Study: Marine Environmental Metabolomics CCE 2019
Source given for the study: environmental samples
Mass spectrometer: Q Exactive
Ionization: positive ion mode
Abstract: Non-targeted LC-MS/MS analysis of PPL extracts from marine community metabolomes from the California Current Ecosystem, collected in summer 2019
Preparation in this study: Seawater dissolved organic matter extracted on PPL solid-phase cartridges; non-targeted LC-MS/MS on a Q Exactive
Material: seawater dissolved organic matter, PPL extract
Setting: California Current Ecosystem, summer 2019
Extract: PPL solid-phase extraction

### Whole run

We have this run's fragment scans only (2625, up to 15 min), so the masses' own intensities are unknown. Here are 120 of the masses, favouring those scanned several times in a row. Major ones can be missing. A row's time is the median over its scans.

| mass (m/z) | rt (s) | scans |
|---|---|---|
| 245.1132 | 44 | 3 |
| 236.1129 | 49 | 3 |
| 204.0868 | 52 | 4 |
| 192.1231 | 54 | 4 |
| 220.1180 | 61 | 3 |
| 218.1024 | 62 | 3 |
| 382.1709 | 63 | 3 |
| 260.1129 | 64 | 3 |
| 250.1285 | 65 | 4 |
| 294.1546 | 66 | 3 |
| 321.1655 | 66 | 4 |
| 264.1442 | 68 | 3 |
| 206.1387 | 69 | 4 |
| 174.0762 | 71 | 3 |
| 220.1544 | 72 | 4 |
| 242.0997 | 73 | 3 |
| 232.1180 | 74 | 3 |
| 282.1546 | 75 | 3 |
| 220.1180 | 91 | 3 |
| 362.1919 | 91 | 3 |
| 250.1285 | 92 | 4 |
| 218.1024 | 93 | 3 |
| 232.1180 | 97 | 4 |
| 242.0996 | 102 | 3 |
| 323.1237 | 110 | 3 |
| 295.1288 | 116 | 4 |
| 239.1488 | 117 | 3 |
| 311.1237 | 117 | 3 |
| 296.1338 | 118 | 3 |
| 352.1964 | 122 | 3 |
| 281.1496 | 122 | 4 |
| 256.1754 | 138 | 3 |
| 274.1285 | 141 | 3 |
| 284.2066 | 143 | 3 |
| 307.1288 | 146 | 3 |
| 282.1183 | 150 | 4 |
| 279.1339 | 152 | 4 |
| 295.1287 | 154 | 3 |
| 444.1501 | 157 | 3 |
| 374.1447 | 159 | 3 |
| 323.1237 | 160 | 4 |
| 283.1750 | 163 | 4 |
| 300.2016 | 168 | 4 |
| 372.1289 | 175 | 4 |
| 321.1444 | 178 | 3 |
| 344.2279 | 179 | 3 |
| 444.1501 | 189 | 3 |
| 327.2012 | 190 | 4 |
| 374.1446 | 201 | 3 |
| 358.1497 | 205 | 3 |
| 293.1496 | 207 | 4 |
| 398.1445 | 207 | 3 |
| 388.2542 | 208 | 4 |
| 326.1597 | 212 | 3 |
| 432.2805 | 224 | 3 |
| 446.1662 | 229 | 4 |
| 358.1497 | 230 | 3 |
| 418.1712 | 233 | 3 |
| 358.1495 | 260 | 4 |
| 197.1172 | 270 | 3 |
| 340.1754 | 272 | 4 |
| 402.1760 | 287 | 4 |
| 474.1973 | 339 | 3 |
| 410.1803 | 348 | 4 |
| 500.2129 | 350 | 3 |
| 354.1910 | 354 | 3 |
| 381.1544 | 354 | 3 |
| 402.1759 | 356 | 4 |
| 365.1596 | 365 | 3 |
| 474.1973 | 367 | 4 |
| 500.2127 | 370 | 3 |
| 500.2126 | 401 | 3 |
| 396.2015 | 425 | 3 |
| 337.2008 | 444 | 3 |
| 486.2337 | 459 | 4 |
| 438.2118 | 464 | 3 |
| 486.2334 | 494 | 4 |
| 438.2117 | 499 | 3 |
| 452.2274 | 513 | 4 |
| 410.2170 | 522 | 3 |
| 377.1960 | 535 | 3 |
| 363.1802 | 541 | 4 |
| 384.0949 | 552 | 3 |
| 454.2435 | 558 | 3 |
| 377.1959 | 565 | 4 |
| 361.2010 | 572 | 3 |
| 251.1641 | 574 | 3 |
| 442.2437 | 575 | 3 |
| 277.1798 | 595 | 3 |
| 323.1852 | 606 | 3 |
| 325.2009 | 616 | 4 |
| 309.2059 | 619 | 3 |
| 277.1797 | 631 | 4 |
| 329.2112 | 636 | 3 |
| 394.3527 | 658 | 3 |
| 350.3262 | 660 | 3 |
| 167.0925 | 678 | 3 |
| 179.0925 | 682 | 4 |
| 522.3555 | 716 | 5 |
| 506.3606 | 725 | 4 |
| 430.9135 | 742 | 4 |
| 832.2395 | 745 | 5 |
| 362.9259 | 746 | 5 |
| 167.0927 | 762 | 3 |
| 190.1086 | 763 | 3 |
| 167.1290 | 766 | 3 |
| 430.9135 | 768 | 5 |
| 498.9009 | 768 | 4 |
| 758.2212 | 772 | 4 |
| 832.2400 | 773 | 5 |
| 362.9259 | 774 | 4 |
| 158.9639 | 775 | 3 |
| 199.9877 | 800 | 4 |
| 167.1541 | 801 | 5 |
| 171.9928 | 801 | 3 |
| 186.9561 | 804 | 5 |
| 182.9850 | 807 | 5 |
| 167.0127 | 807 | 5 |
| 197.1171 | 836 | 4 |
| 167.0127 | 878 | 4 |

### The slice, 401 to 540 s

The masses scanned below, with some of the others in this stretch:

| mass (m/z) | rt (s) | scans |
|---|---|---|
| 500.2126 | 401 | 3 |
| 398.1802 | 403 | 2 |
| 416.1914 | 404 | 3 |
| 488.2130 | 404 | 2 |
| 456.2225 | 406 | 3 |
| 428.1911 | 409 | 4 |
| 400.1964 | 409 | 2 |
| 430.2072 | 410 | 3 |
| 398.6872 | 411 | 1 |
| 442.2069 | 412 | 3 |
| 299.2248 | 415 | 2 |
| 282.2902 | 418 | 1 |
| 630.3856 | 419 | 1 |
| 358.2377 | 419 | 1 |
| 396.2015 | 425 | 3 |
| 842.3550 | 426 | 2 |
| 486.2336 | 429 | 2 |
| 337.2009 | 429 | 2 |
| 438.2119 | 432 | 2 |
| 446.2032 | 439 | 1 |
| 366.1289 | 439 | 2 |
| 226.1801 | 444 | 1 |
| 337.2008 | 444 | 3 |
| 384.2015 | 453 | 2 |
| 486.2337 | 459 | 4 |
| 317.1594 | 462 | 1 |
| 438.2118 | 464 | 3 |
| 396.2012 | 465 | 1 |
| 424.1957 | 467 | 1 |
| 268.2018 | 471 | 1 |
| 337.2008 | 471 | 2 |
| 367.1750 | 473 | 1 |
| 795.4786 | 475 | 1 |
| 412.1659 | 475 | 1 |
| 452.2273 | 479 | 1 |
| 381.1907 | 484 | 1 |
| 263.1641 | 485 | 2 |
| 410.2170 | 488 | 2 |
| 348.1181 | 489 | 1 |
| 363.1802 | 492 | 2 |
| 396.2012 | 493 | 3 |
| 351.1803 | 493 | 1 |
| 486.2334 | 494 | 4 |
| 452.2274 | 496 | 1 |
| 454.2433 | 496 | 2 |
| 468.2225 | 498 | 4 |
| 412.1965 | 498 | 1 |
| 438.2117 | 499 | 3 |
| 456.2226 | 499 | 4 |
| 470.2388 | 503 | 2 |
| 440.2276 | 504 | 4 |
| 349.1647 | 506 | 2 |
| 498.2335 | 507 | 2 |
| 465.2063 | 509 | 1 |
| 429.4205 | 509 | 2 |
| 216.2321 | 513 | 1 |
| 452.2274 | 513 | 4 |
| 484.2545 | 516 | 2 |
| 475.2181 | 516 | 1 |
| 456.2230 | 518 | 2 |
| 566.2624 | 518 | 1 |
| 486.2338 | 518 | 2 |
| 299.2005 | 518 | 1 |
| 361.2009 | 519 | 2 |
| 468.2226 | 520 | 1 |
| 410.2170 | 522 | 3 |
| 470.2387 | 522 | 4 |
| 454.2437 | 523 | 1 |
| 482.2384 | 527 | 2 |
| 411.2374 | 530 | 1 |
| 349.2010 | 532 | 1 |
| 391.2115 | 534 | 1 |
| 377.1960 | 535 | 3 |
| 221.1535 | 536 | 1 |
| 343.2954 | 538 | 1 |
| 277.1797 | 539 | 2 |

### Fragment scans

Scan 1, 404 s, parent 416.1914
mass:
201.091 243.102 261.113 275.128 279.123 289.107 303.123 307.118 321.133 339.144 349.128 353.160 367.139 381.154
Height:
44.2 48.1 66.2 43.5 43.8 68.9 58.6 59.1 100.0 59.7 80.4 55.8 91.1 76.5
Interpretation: Likely formula C19H26O9 ([M+NH4]+, ion C19H30NO9+).
Fragment ions:
- 381.154 C19H25O8+ (H2O + NH3 lost)
- 367.139 C18H23O8+
- 353.160 C18H25O7+ (CH5NO2 lost)
- 349.128 C18H21O7+
- 339.144 C17H23O7+ (C2H7NO2 lost)
- 321.133 C17H21O6+
- 307.118 C16H19O6+
- 303.123 C17H19O5+
- 289.107 C16H17O5+
- 279.123 C15H19O5+
- 275.128 C16H19O4+
- 201.091 C13H13O2+

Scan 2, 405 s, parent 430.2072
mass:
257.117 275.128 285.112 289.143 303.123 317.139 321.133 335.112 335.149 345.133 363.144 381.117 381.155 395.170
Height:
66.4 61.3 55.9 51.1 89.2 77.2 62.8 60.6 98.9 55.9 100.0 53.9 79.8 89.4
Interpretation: Likely formula C20H28O9 ([M+NH4]+, ion C20H32NO9+).
Fragment ions:
- 395.170 C20H27O8+ (H2O + NH3 lost)
- 381.155 C19H25O8+
- 363.144 C19H23O7+
- 345.133 C19H21O6+
- 335.149 C18H23O6+
- 321.133 C17H21O6+
- 317.139 C18H21O5+
- 303.123 C17H19O5+
- 289.143 C17H21O4+
- 285.112 C17H17O4+

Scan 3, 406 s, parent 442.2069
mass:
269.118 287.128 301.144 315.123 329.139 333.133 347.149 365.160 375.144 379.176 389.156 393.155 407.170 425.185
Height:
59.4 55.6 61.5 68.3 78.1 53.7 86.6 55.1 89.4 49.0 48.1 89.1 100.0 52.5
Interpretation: Likely formula C21H28O9 ([M+NH4]+, ion C21H32NO9+).
Fragment ions:
- 407.170 C21H27O8+ (H2O + NH3 lost)
- 393.155 C20H25O8+
- 379.176 C20H27O7+ (CH5NO2 lost)
- 375.144 C20H23O7+
- 365.160 C19H25O7+ (C2H7NO2 lost)
- 347.149 C19H23O6+
- 333.133 C18H21O6+
- 329.139 C19H21O5+
- 315.123 C18H19O5+
- 301.144 C18H21O4+

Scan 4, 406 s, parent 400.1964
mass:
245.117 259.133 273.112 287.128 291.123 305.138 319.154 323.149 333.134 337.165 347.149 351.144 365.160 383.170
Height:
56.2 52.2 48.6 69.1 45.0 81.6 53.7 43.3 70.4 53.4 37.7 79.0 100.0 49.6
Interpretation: Likely formula C19H26O8 ([M+NH4]+, ion C19H30NO8+).
Fragment ions:
- 383.170 C19H27O8+ (NH3 lost)
- 365.160 C19H25O7+ (H2O + NH3 lost)
- 351.144 C18H23O7+
- 347.149 C19H23O6+ (2 H2O + NH3 lost)
- 337.165 C18H25O6+ (CH5NO2 lost)
- 333.134 C18H21O6+
- 323.149 C17H23O6+ (C2H7NO2 lost)
- 319.154 C18H23O5+
- 305.138 C17H21O5+
- 291.123 C16H19O5+
- 287.128 C17H19O4+
- 273.112 C16H17O4+
- 259.133 C16H19O3+

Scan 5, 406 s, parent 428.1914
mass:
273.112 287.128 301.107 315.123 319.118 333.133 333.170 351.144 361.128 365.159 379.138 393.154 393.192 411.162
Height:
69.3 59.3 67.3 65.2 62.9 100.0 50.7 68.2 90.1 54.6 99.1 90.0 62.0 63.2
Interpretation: Likely formula C20H26O9 ([M+NH4]+, ion C20H30NO9+).
Fragment ions:
- 379.138 C19H23O8+
- 365.159 C19H25O7+ (CH5NO2 lost)
- 361.128 C19H21O7+
- 351.144 C18H23O7+ (C2H7NO2 lost)
- 333.170 C19H25O5+ (CH5NO4 lost)
- 333.133 C18H21O6+
- 319.118 C17H19O6+
- 315.123 C18H19O5+
- 301.107 C17H17O5+
- 287.128 C17H19O4+

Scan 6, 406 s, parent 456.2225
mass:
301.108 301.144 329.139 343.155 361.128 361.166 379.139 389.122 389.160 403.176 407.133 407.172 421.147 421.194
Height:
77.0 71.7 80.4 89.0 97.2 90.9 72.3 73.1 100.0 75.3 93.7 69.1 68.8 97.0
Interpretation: Ion formula C22H34NO9+; adduct and structure open.
Fragment ions:
- 407.172 C21H27O8+
- 403.176 C22H27O7+ (2 H2O + NH3 lost)
- 389.160 C21H25O7+
- 379.139 C19H23O8+
- 361.166 C20H25O6+
- 361.128 C19H21O7+
- 343.155 C20H23O5+
- 329.139 C19H21O5+

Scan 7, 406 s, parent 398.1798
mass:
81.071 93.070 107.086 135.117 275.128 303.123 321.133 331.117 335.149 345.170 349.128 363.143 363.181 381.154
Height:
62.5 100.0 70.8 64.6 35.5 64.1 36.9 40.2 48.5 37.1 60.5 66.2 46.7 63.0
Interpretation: Likely formula C19H24O8 ([M+NH4]+, ion C19H28NO8+).
Fragment ions:
- 335.149 C18H23O6+ (CH5NO2 lost)
- 321.133 C17H21O6+ (C2H7NO2 lost)
- 303.123 C17H19O5+
- 275.128 C16H19O4+
- 135.117 C10H15+
- 107.086 C8H11+
- 93.070 C7H9+
- 81.071 C6H9+

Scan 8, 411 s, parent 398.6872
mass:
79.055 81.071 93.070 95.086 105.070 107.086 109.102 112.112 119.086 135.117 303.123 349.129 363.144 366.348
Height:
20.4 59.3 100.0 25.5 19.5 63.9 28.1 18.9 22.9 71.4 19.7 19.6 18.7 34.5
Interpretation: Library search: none. Formula: undetermined. By mass alone: 135.117 C10H15+, 119.086 C9H11+, 112.112 C7H14N+, 109.102 C8H13+, 107.086 C8H11+, 105.070 C8H9+, 95.086 C7H11+, 93.070 C7H9+, 81.071 C6H9+, 79.055 C6H7+.

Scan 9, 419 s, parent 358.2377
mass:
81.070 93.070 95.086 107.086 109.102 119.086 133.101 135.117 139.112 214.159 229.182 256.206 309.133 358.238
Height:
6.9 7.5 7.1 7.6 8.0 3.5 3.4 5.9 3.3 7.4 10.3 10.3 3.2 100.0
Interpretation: Ion formula C22H32NO3+; adduct and structure open.
Fragment ions:
- 358.238 C22H32NO3+ (precursor)
- 256.206 C18H26N+
- 229.182 C16H23N+•
- 214.159 C15H20N+
- 139.112 C9H15O+
- 135.117 C10H15+
- 133.101 C10H13+
- 119.086 C9H11+
- 109.102 C8H13+
- 107.086 C8H11+
- 95.086 C7H11+
- 93.070 C7H9+
- 81.070 C6H9+
Chance of each structure for C22H31NO3 [M+H]+:
- 0.09 CC1(O)CCC2C3CCC45OC4(C)C(=O)C(C#N)CC5(C)C3CCC21C
- 0.03 CC12CCC3(CC1=CCC1C2CCC2(C)C1CCC2(O)C#N)OCCO3
- 0.88 not listed

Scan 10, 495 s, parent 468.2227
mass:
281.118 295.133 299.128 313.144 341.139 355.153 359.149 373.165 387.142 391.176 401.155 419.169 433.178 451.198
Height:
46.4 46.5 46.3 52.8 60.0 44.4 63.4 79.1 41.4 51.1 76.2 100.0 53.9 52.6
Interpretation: Likely formula C23H30O9 ([M+NH4]+, ion C23H34NO9+).
Fragment ions:
- 451.198 C23H31O9+ (NH3 lost)
- 391.176 C21H27O7+ (C2H7NO2 lost)
- 373.165 C21H25O6+
- 341.139 C20H21O5+

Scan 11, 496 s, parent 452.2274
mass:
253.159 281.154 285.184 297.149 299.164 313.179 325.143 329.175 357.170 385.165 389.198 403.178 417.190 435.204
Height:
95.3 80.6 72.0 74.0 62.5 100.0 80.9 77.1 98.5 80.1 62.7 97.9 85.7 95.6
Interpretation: Likely formula C23H30O8 ([M+NH4]+, ion C23H34NO8+). Likely class: Prenol lipids.
Fragment ions:
- 389.198 C22H29O6+ (CH5NO2 lost)
- 385.165 C22H25O6+
- 357.170 C21H25O5+
- 329.175 C20H25O4+
- 325.143 C20H21O4+
- 299.164 C19H23O3+
- 253.159 C18H21O+

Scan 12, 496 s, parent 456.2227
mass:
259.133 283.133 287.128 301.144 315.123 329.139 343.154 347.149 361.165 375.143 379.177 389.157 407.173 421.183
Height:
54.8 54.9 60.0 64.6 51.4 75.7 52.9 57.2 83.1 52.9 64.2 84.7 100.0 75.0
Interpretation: Likely formula C22H30O9 ([M+NH4]+, ion C22H34NO9+).

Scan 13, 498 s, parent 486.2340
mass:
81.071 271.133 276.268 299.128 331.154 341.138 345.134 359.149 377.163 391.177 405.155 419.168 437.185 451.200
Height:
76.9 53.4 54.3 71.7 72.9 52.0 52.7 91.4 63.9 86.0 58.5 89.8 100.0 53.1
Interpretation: Ion formula C23H36NO10+; adduct and structure open.

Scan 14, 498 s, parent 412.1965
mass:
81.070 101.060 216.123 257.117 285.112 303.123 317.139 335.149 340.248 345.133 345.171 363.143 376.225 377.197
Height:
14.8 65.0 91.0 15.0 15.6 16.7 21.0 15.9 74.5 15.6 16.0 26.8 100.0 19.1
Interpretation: Ion formula probably C20H30NO8+.
Fragment ions:
- 345.133 C19H21O6+
- 335.149 C18H23O6+ (C2H7NO2 lost)
- 317.139 C18H21O5+
- 303.123 C17H19O5+
- 285.112 C17H17O4+
- 216.123 C10H18NO4+
- 101.060 C5H9O2+
- 81.070 C6H9+

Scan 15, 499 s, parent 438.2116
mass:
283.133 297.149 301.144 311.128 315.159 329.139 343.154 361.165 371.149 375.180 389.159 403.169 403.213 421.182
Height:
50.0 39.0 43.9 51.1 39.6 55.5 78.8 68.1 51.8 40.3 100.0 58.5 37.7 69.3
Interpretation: Likely formula C22H28O8 ([M+NH4]+, ion C22H32NO8+).
Fragment ions:
- 361.165 C20H25O6+ (C2H7NO2 lost)
- 343.154 C20H23O5+
- 329.139 C19H21O5+
- 315.159 C19H23O4+
- 311.128 C19H19O4+
- 301.144 C18H21O4+
- 297.149 C19H21O3+

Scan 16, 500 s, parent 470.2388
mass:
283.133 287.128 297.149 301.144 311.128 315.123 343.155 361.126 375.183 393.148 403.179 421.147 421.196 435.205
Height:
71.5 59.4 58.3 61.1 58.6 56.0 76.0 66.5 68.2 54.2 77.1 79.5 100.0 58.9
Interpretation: Ion formula C23H36NO9+; adduct and structure open.

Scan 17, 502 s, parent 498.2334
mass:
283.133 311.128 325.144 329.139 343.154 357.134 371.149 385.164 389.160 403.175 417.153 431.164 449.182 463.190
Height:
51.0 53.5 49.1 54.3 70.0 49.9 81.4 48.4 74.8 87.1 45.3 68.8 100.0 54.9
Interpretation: Ion formula probably C24H36NO10+.
Fragment ions:
- 449.182 C23H29O9+
- 403.175 C22H27O7+
- 389.160 C21H25O7+
- 371.149 C21H23O6+

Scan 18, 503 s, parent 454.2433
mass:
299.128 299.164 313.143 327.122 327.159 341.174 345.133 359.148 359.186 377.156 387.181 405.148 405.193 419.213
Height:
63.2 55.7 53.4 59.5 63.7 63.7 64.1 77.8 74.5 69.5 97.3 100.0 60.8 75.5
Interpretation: Likely formula C23H32O8 ([M+NH4]+, ion C23H36NO8+). Much of the strong signal is not assigned to this ion.

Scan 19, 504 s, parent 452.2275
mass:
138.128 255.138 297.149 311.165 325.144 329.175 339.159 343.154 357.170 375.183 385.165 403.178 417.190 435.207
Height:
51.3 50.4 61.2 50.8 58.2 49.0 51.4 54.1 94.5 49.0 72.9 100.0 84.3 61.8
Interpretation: Ion formula C23H34NO8+; adduct and structure open. Likely class: Prenol lipids.
Fragment ions:
- 385.165 C22H25O6+
- 357.170 C21H25O5+
- 343.154 C20H23O5+
- 339.159 C21H23O4+
- 329.175 C20H25O4+
- 325.144 C20H21O4+
- 311.165 C20H23O3+
- 255.138 C17H19O2+

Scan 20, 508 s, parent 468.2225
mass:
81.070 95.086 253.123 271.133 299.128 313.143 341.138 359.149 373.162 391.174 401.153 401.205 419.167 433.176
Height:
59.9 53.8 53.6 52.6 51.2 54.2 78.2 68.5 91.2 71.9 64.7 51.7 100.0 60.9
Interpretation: Ion formula C23H34NO9+; adduct and structure open.

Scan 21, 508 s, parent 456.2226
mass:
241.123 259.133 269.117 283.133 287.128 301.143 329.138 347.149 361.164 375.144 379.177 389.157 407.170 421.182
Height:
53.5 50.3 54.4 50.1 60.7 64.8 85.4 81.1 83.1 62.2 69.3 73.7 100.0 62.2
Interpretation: Ion formula C22H34NO9+; adduct and structure open.

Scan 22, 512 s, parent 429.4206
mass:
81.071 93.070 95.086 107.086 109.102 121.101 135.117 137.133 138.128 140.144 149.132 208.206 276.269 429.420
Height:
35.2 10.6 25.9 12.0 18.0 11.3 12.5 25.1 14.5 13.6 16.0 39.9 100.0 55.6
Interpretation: Tentatively CC(C)=CCNCCCCN(CC=C(C)C)CC1C(C)=CCC2C(C)(C)CCCC12C or a related isomer (C29H52N2, [M+H]+).
Fragment ions:
- 429.420 C29H53N2+ (precursor)
- 276.269 C19H34N+
- 208.206 C14H26N+
- 149.132 C11H17+
- 140.144 C9H18N+
- 138.128 C9H16N+
- 137.133 C10H17+
- 135.117 C10H15+
- 121.101 C9H13+
- 109.102 C8H13+
- 107.086 C8H11+
- 95.086 C7H11+
- 93.070 C7H9+
- 81.071 C6H9+
Chance of each structure for C29H52N2 [M+H]+:
- 0.19 CC(C)=CCNCCCCN(CC=C(C)C)CC1C(C)=CCC2C(C)(C)CCCC12C
- 0.10 CC(C)=CCCC(C)=CCCC(C)=CCNCCCCNCC=C(C)CCC=C(C)C (in silico)
- 0.71 not listed

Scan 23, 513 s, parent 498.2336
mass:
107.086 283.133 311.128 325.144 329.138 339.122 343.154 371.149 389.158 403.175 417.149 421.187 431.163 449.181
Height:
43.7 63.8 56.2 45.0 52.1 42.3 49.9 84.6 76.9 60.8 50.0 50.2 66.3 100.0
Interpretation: Likely formula C24H32O10 ([M+NH4]+, ion C24H36NO10+).
Fragment ions:
- 449.181 C23H29O9+
- 421.187 C22H29O8+ (C2H7NO2 lost)
- 403.175 C22H27O7+
- 371.149 C21H23O6+
- 107.086 C8H11+

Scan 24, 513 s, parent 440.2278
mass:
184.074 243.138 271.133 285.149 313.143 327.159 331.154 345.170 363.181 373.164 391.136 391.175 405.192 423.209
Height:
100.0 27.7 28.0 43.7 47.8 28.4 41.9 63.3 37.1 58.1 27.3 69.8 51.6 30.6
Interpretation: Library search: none. Formula: undetermined. Precursor loses H2O + NH3 to 405.192.

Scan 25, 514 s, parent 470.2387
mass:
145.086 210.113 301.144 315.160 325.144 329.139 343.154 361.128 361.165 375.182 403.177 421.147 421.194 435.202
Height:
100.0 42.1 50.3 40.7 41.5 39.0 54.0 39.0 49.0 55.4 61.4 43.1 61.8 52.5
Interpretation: Ion formula C23H36NO9+; adduct and structure open.

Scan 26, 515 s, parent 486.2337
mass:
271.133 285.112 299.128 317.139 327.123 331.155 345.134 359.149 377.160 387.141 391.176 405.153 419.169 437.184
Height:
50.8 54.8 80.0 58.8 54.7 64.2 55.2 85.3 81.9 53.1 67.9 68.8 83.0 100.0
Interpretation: Likely formula C23H32O10 ([M+NH4]+, ion C23H36NO10+).

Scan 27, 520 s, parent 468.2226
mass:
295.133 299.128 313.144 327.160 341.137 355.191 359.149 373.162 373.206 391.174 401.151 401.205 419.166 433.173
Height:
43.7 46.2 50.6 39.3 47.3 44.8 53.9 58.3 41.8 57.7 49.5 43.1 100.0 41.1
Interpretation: Ion formula C23H34NO9+; adduct and structure open. This scan alone may not settle the call.

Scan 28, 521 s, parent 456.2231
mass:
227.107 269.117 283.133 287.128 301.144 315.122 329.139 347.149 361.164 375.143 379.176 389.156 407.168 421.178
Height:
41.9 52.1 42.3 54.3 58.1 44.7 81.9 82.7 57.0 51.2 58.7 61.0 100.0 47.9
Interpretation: Ion formula C22H34NO9+; adduct and structure open.
Fragment ions:
- 379.176 C20H27O7+ (C2H7NO2 lost)
- 347.149 C19H23O6+
- 329.139 C19H21O5+
- 227.107 C15H15O2+

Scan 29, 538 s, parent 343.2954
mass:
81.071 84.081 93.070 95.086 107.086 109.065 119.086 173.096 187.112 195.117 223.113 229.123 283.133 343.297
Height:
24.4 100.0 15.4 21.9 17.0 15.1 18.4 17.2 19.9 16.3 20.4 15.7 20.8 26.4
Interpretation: Ion formula probably C19H39N2O3+.
Fragment ions:
- 343.297 C19H39N2O3+ (precursor)
- 187.112 C13H15O+
- 173.096 C12H13O+
- 119.086 C9H11+
- 109.065 C7H9O+
- 107.086 C8H11+
- 95.086 C7H11+
- 93.070 C7H9+
- 84.081 C5H10N+
- 81.071 C6H9+

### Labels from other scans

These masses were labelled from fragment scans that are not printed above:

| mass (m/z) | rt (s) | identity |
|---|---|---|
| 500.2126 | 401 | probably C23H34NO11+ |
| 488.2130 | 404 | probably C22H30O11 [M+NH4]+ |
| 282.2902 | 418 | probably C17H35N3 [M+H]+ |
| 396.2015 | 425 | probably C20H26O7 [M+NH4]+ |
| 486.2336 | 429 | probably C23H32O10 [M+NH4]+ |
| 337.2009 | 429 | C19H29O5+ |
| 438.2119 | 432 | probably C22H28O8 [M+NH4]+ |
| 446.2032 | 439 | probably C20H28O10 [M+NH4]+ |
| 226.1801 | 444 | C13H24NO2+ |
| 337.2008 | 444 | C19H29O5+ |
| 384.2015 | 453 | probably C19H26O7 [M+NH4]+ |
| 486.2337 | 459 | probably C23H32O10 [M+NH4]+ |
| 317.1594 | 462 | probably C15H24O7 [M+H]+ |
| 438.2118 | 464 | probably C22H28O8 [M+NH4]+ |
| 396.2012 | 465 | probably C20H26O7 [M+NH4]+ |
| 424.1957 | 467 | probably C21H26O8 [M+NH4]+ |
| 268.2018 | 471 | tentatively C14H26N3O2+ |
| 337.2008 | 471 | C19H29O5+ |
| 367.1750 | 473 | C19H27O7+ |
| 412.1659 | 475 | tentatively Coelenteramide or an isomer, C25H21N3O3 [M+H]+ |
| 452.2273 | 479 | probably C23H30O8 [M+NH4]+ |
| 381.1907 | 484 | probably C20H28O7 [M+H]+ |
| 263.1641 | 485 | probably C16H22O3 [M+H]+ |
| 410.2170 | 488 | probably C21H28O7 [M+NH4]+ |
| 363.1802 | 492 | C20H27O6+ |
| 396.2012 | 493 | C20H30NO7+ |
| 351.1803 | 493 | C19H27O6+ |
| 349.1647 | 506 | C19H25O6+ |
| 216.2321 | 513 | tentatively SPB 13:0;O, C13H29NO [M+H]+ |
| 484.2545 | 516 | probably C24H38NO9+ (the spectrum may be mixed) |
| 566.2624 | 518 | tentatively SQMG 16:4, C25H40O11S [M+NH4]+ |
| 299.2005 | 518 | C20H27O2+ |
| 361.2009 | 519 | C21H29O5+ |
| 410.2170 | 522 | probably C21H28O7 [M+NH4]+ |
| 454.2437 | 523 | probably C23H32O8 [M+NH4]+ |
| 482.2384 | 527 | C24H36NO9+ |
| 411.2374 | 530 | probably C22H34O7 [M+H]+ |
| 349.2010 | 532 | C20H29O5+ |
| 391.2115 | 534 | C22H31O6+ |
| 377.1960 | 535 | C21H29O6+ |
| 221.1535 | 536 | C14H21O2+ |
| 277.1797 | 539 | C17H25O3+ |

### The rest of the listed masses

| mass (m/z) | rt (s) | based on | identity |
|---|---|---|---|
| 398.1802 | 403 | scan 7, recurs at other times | probably C19H24O8 [M+NH4]+ (perhaps background, or a peak's tail) |
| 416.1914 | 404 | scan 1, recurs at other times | probably C19H26O9 [M+NH4]+ (perhaps background, or a peak's tail) |
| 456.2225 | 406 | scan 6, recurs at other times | C22H34NO9+ (perhaps background, or a peak's tail) |
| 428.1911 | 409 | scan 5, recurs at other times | probably C20H26O9 [M+NH4]+ (perhaps background, or a peak's tail) |
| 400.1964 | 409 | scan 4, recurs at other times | probably C19H26O8 [M+NH4]+ (perhaps background, or a peak's tail) |
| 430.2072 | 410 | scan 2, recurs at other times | probably C20H28O9 [M+NH4]+ (perhaps background, or a peak's tail) |
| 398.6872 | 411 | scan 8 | unknown |
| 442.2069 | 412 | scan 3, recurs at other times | probably C21H28O9 [M+NH4]+ (perhaps background, or a peak's tail) |
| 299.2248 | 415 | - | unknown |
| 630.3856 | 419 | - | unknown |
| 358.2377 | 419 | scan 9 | C22H32NO3+ |
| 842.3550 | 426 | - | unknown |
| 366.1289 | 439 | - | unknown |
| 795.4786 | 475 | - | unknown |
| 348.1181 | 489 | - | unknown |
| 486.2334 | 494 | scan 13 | probably C23H36NO10+ |
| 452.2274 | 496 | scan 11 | probably C23H30O8 [M+NH4]+ |
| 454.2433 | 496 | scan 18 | probably C23H32O8 [M+NH4]+ (the spectrum may be mixed) |
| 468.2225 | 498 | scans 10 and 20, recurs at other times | probably C23H30O9 [M+NH4]+ (perhaps background, or a peak's tail) |
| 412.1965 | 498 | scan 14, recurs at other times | tentatively C20H30NO8+ (perhaps background, or a peak's tail) |
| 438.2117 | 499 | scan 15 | probably C22H28O8 [M+NH4]+ |
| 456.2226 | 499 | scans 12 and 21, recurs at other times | probably C22H30O9 [M+NH4]+ (perhaps background, or a peak's tail) |
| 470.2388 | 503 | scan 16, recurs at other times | probably C23H36NO9+ (perhaps background, or a peak's tail) |
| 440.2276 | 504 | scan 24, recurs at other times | unknown (perhaps background, or a peak's tail) |
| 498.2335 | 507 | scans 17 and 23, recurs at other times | probably C24H32O10 [M+NH4]+ (perhaps background, or a peak's tail) |
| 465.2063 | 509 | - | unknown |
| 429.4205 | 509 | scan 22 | tentatively CC(C)=CCNCCCCN(CC=C(C)C)CC1C(C)=CCC2C(C)(C)CCCC12C or an isomer, C29H52N2 [M+H]+ |
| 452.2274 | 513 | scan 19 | C23H34NO8+ |
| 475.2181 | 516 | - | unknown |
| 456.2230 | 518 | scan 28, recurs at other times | C22H34NO9+ (perhaps background, or a peak's tail) |
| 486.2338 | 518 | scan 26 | probably C23H32O10 [M+NH4]+ |
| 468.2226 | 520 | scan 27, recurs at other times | probably C23H34NO9+ (perhaps background, or a peak's tail) |
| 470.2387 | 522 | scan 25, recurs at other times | probably C23H36NO9+ (perhaps background, or a peak's tail) |
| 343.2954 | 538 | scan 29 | tentatively C19H39N2O3+ |